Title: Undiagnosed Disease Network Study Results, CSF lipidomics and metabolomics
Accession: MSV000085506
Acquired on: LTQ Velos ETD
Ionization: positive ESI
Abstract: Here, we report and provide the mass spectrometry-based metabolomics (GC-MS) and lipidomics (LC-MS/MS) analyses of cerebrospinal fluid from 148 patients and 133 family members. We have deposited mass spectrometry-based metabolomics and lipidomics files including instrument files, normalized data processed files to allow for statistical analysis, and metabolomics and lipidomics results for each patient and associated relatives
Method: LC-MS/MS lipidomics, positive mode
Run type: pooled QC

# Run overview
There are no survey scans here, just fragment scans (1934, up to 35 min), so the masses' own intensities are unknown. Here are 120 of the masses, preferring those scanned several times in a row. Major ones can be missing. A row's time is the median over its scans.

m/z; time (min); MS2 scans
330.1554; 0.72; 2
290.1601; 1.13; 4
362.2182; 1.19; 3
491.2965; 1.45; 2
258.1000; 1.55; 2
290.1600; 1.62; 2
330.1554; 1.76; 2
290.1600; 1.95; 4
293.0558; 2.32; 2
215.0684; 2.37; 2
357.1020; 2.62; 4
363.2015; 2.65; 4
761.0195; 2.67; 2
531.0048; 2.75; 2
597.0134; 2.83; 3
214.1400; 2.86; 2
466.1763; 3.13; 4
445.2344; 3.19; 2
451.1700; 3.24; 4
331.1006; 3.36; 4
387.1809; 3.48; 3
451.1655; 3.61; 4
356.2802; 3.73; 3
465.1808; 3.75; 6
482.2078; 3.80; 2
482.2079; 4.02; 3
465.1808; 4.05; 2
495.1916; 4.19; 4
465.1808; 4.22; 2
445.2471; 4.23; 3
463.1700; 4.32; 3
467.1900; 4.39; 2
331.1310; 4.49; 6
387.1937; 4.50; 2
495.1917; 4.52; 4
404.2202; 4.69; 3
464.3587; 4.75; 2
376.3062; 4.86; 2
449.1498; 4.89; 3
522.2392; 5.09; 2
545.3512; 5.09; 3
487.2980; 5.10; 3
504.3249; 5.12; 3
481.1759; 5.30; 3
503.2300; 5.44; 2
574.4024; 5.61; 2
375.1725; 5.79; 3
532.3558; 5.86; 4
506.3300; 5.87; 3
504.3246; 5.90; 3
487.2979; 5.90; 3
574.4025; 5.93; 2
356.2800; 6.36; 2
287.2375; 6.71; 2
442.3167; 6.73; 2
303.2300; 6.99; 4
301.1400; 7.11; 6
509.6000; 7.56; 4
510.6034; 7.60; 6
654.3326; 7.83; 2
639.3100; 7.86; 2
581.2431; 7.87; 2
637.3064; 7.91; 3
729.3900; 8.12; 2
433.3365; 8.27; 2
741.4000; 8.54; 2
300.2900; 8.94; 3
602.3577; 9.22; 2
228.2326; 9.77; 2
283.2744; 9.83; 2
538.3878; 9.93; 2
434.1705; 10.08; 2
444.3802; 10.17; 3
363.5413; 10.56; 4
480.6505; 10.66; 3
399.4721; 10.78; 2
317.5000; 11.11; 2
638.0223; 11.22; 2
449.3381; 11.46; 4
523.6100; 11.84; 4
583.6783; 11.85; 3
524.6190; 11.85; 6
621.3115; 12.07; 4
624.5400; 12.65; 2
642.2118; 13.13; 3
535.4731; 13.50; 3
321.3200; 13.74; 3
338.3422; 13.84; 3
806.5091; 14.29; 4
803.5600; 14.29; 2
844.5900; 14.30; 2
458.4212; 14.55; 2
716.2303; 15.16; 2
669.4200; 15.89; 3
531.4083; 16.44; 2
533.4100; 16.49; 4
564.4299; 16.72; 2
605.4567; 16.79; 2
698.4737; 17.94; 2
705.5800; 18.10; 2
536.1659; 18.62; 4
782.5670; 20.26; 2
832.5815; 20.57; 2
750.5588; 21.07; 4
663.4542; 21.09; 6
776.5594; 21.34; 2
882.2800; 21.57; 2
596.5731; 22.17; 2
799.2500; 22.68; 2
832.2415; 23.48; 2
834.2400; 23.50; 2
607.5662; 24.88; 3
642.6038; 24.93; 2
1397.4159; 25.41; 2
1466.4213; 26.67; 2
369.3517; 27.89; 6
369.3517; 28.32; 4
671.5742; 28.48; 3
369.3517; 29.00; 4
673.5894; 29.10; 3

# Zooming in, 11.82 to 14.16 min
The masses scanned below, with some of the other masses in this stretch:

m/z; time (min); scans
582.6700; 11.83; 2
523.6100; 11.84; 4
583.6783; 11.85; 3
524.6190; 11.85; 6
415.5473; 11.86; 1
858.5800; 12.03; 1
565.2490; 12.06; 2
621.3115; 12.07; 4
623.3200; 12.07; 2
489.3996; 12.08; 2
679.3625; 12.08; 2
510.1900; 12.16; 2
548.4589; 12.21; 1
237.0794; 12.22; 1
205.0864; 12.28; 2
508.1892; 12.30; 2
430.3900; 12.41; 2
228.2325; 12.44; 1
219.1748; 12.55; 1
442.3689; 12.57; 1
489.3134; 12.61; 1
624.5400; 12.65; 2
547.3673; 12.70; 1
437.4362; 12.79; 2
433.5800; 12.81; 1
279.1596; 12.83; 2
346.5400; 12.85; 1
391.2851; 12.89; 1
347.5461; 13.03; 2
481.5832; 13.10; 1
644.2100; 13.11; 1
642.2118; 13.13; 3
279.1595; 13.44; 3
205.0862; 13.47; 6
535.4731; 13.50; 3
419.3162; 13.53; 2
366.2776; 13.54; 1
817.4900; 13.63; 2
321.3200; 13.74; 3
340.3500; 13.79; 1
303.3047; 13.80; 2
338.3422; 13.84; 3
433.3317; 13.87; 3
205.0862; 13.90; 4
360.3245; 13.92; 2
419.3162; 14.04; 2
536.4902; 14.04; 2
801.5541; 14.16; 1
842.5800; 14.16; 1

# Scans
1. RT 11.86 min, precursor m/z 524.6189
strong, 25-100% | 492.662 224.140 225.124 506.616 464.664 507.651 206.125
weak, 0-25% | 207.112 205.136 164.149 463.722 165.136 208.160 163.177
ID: Likely inorganic or metal-containing ion. A better scan would help confirm this. (p = 0.70)

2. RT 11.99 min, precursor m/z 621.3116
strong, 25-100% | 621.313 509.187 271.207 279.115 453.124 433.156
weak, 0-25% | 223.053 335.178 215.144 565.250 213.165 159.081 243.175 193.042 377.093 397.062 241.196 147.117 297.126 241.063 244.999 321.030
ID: Likely formula C33H50O7P2 ([M+H]+, ion C33H51O7P2+). (p = 0.96). Likely class: Benzene and substituted derivatives.
Annotated peaks: 147.117: C11H15+ | 159.081: C11H11O+ | 213.165: C16H21+ | 215.144: C15H19O+ | 241.196: C18H25+ | 243.175: C17H23O+ | 271.207: C19H27O+ | 377.093: C15H23O7P2+ | 397.062: C17H19O7P2+ | 433.156: C19H31O7P2+ (loss of C14H20) | 453.124: C21H27O7P2+ (loss of C12H24) | 509.187: C25H35O7P2+ (loss of C8H16) | 565.250: C29H43O7P2+ (loss of C4H8) | 621.313: C33H51O7P2+ precursor

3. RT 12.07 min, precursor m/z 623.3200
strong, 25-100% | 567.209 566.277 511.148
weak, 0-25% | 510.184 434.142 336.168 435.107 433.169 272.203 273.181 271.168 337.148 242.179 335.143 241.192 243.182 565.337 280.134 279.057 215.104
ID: Best ion formula, uncertain: C33H51O7P2+. The selected precursor is its M+2 isotope peak.

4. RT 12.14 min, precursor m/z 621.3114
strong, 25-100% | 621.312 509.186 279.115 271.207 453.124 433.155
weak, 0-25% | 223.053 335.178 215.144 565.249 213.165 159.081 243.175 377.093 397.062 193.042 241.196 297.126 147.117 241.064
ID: Likely formula C33H50O7P2 ([M+H]+, ion C33H51O7P2+). (p = 0.96). Likely class: Benzene and substituted derivatives.
Annotated peaks: 147.117: C11H15+ | 159.081: C11H11O+ | 213.165: C16H21+ | 215.144: C15H19O+ | 223.053: C11H12O3P+ | 241.196: C18H25+ | 243.175: C17H23O+ | 271.207: C19H27O+ | 377.093: C15H23O7P2+ | 397.062: C17H19O7P2+ | 433.155: C19H31O7P2+ (loss of C14H20) | 453.124: C21H27O7P2+ (loss of C12H24) | 509.186: C25H35O7P2+ (loss of C8H16) | 565.249: C29H43O7P2+ (loss of C4H8) | 621.312: C33H51O7P2+ precursor

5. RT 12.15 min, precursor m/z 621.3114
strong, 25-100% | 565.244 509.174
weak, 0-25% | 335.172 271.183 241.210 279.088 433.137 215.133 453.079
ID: Likely formula C33H50O7P2 ([M+H]+, ion C33H51O7P2+). (p = 0.89). Likely class: Benzene and substituted derivatives. A better scan would help confirm this.
Annotated peaks: 433.137: C22H27O5P2+ (loss of C11H24O2) | 565.244: C29H43O7P2+ (loss of C4H8)
Ranked candidates for C33H50O7P2 [M+H]+: CC(C)(C)c1ccc(OP2OCC3(CO2)COP(=O)(Oc2ccc(C(C)(C)C)cc2C(C)(C)C)OC3)c(C(C)(C)C)c1 (0.29) | CC(C)(C)c1ccc(OP2(=O)OCC3(CO2)COP(=O)(c2ccc(C(C)(C)C)cc2C(C)(C)C)OC3)c(C(C)(C)C)c1 (in silico) (0.03) | not listed (0.68)

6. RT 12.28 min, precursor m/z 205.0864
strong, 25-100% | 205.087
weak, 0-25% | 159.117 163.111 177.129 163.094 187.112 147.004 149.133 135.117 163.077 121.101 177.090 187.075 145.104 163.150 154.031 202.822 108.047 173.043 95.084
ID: Best ion formula, uncertain: C12H13O3+. A better scan would help confirm this.

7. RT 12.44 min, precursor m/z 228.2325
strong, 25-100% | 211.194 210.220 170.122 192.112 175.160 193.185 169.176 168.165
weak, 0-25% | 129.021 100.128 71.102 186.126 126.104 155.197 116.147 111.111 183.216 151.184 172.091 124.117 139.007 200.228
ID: Best ion formula, uncertain: C14H30NO+.

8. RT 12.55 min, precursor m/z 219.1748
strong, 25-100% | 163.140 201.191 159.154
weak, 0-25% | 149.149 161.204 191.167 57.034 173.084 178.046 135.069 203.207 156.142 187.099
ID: Best ion formula, uncertain: C15H23O+. A better scan would help confirm this. Some main peaks are unassigned, so the spectrum may be mixed.

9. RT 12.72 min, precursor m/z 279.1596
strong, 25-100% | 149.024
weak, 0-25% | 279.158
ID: Likely formula C16H22O4 ([M+H]+, ion C16H23O4+). (p = 0.93). Likely class: Benzene and substituted derivatives.
Annotated peaks: 149.024: C8H5O3+ (loss of C8H18O) | 279.158: C16H23O4+ precursor

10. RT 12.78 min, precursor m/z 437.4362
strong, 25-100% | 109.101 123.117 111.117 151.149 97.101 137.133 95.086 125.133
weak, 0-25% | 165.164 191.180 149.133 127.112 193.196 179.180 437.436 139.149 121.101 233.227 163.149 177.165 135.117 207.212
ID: Likely formula C29H56O2 ([M+H]+, ion C29H57O2+). (p = 0.86).
Annotated peaks: 95.086: C7H11+ | 97.101: C7H13+ | 109.101: C8H13+ | 111.117: C8H15+ | 121.101: C9H13+ | 123.117: C9H15+ | 125.133: C9H17+ | 127.112: C8H15O+ | 135.117: C10H15+ | 137.133: C10H17+ | 139.149: C10H19+ | 149.133: C11H17+ | 151.149: C11H19+ | 163.149: C12H19+ | 165.164: C12H21+ | 177.165: C13H21+ | 179.180: C13H23+ | 191.180: C14H23+ | 193.196: C14H25+ | 207.212: C15H27+ | 233.227: C17H29+ | 437.436: C29H57O2+ precursor

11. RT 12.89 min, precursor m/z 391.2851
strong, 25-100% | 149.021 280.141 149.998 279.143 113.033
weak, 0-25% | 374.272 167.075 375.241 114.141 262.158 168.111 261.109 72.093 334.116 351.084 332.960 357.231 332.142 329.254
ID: Best ion formula, uncertain: C24H39O4+. Some main peaks are unassigned, so the spectrum may be mixed.

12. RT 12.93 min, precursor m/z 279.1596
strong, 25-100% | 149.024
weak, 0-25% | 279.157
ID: [M+H]+ of C16H22O4; a weak lead is Dibutyl phthalate, CCCCOC(=O)c1ccccc1C(=O)OCCCC or something close to it. (p = 0.51). Likely class: Benzene and substituted derivatives.
Annotated peaks: 149.024: C8H5O3+ (loss of C8H18O) | 279.157: C16H23O4+ precursor

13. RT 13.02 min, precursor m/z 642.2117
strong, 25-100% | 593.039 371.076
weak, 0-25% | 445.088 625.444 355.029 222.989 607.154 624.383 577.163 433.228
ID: Likely siloxane background ion. A better scan would help confirm this. (p = 0.93)

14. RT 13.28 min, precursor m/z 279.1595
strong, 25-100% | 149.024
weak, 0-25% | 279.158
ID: Likely formula C16H22O4 ([M+H]+, ion C16H23O4+). (p = 0.86). Likely class: Benzene and substituted derivatives.
Annotated peaks: 149.024: C8H5O3+ (loss of C8H18O) | 279.158: C16H23O4+ precursor

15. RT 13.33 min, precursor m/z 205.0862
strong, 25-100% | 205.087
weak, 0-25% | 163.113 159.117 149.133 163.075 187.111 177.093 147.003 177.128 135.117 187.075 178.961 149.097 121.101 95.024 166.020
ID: Best ion formula, uncertain: C12H13O3+. A better scan would help confirm this.

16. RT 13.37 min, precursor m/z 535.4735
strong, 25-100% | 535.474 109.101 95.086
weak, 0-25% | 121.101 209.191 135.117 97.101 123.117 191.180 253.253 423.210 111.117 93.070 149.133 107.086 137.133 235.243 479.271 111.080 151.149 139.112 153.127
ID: Best ion formula, uncertain: C34H63O4+.
Annotated peaks: 93.070: C7H9+ | 95.086: C7H11+ | 97.101: C7H13+ | 107.086: C8H11+ | 109.101: C8H13+ | 111.080: C7H11O+ | 111.117: C8H15+ | 121.101: C9H13+ | 123.117: C9H15+ | 135.117: C10H15+ | 137.133: C10H17+ | 139.112: C9H15O+ | 149.133: C11H17+ | 151.149: C11H19+ | 153.127: C10H17O+ | 191.180: C14H23+ | 209.191: C14H25O+ | 235.243: C17H31+ | 253.253: C17H33O+ | 535.474: C34H63O4+ precursor

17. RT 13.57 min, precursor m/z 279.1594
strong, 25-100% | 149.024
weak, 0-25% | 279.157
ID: Likely formula C16H22O4 ([M+H]+, ion C16H23O4+). (p = 0.95). Likely class: Benzene and substituted derivatives.
Annotated peaks: 149.024: C8H5O3+ (loss of C8H18O) | 279.157: C16H23O4+ precursor
Ranked candidates for C16H22O4 [M+H]+: Dibutyl phthalate, CCCCOC(=O)c1ccccc1C(=O)OCCCC (0.21) | Diisobutyl phthalate, CC(C)COC(=O)c1ccccc1C(=O)OCC(C)C (0.06) | Octyl hydrogen phthalate, CCCCCCCCOC(=O)c1ccccc1C(=O)O (0.06) | not listed (0.67)

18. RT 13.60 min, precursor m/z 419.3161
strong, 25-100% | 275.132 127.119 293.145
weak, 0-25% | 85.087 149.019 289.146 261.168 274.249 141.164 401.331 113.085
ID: Best ion formula, uncertain: C26H43O4+. A better scan would help confirm this. Some main peaks are unassigned, so the spectrum may be mixed.

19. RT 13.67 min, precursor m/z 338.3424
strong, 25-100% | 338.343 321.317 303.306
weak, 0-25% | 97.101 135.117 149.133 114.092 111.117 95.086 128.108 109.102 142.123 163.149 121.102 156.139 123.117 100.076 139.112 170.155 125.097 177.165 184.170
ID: Lipid FA 22:1 amide (C22H43NO, [M+H]+), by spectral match. Class: fatty acid amide.
Annotated peaks: 97.101: C7H13+ | 109.102: C8H13+ | 111.117: C8H15+ | 114.092: C6H12NO+ | 121.102: C9H13+ | 123.117: C9H15+ | 128.108: C7H14NO+ | 135.117: C10H15+ | 139.112: C9H15O+ (loss of C13H29N) | 142.123: C8H16NO+ (loss of C14H28) | 149.133: C11H17+ | 156.139: C9H18NO+ (loss of C13H26) | 163.149: C12H19+ | 170.155: C10H20NO+ (loss of C12H24) | 177.165: C13H21+ | 184.170: C11H22NO+ (loss of C11H22) | 303.306: C22H39+ (loss of H2O + NH3) | 321.317: C22H41O+ (loss of NH3) | 338.343: C22H44NO+ precursor

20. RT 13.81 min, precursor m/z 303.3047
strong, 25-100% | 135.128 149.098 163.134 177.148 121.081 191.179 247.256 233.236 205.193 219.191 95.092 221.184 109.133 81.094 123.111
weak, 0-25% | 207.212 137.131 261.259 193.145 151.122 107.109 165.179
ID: Ion formula C22H39+; adduct and structure open. A better scan would help confirm this. Some main peaks are unassigned, so the spectrum may be mixed.

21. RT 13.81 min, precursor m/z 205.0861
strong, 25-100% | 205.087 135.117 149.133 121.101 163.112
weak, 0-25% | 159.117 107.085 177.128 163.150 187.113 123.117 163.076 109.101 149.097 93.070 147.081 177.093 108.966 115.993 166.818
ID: Ion formula C12H13O3+; adduct and structure open. A better scan would help confirm this.

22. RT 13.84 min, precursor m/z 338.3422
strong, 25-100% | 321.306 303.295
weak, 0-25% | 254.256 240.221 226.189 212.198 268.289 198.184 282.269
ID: Best ion formula, uncertain: C22H44NO+.

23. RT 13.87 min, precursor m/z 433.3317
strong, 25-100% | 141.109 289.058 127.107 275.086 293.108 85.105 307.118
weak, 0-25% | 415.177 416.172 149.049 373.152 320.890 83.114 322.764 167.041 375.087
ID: Best ion formula, uncertain: C27H45O4+. A better scan would help confirm this. Some main peaks are unassigned, so the spectrum may be mixed.

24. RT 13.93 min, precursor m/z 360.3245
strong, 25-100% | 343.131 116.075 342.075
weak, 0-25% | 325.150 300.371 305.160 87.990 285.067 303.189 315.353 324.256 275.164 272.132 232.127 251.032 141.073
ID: Ion formula C22H43NNaO+; adduct and structure open. This ion alone may not settle the call.

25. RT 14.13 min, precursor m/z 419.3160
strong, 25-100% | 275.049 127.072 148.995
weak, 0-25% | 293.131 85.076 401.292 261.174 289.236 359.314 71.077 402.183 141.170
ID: Ion formula C26H43O4+; adduct and structure open. A better scan would help confirm this. Some main peaks are unassigned, so the spectrum may be mixed.

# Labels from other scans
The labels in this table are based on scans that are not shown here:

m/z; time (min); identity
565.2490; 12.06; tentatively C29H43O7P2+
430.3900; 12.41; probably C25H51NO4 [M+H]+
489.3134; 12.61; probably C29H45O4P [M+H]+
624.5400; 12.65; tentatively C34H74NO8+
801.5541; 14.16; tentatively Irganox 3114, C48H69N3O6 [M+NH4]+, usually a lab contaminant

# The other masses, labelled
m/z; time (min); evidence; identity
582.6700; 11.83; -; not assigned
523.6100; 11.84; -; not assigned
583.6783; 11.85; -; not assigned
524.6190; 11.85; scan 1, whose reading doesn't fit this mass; not assigned
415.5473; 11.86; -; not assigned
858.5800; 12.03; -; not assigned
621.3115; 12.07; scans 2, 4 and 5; probably C33H50O7P2 [M+H]+
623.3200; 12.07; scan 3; perhaps an isotope peak of C33H51O7P2+
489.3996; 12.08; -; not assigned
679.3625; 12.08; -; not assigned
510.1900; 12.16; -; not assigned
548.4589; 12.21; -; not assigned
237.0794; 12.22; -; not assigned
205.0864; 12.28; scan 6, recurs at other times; tentatively C12H13O3+ (perhaps background, or a peak's tail)
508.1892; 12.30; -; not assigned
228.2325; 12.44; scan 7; tentatively C14H30NO+
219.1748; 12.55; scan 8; tentatively C15H23O+ (the spectrum may be mixed)
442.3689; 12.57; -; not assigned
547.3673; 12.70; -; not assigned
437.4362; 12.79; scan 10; probably C29H56O2 [M+H]+
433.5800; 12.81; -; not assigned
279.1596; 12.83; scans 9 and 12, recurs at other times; tentatively Dibutyl phthalate or an isomer, C16H22O4 [M+H]+, usually a lab contaminant (perhaps background, or a peak's tail)
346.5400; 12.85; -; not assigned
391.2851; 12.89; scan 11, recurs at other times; tentatively C24H39O4+ (the spectrum may be mixed) (perhaps background, or a peak's tail)
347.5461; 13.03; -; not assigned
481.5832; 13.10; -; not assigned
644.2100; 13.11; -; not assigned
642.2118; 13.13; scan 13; probably a siloxane background ion
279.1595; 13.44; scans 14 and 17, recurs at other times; probably C16H22O4 [M+H]+ (perhaps background, or a peak's tail)
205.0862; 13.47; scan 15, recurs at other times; tentatively C12H13O3+ (perhaps background, or a peak's tail)
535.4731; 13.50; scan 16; tentatively C34H63O4+
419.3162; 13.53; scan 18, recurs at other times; tentatively C26H43O4+ (the spectrum may be mixed) (perhaps background, or a peak's tail)
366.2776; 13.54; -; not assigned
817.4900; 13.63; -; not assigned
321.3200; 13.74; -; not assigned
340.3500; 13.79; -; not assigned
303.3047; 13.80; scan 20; probably C22H39+ (the spectrum may be mixed)
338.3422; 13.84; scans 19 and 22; putatively FA 22:1 amide, C22H43NO [M+H]+, usually a lab contaminant
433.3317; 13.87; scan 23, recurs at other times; tentatively C27H45O4+ (the spectrum may be mixed) (perhaps background, or a peak's tail)
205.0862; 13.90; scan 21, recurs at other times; probably C12H13O3+ (perhaps background, or a peak's tail)
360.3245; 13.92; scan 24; probably C22H43NNaO+
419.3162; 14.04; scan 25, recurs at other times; probably C26H43O4+ (the spectrum may be mixed) (perhaps background, or a peak's tail)
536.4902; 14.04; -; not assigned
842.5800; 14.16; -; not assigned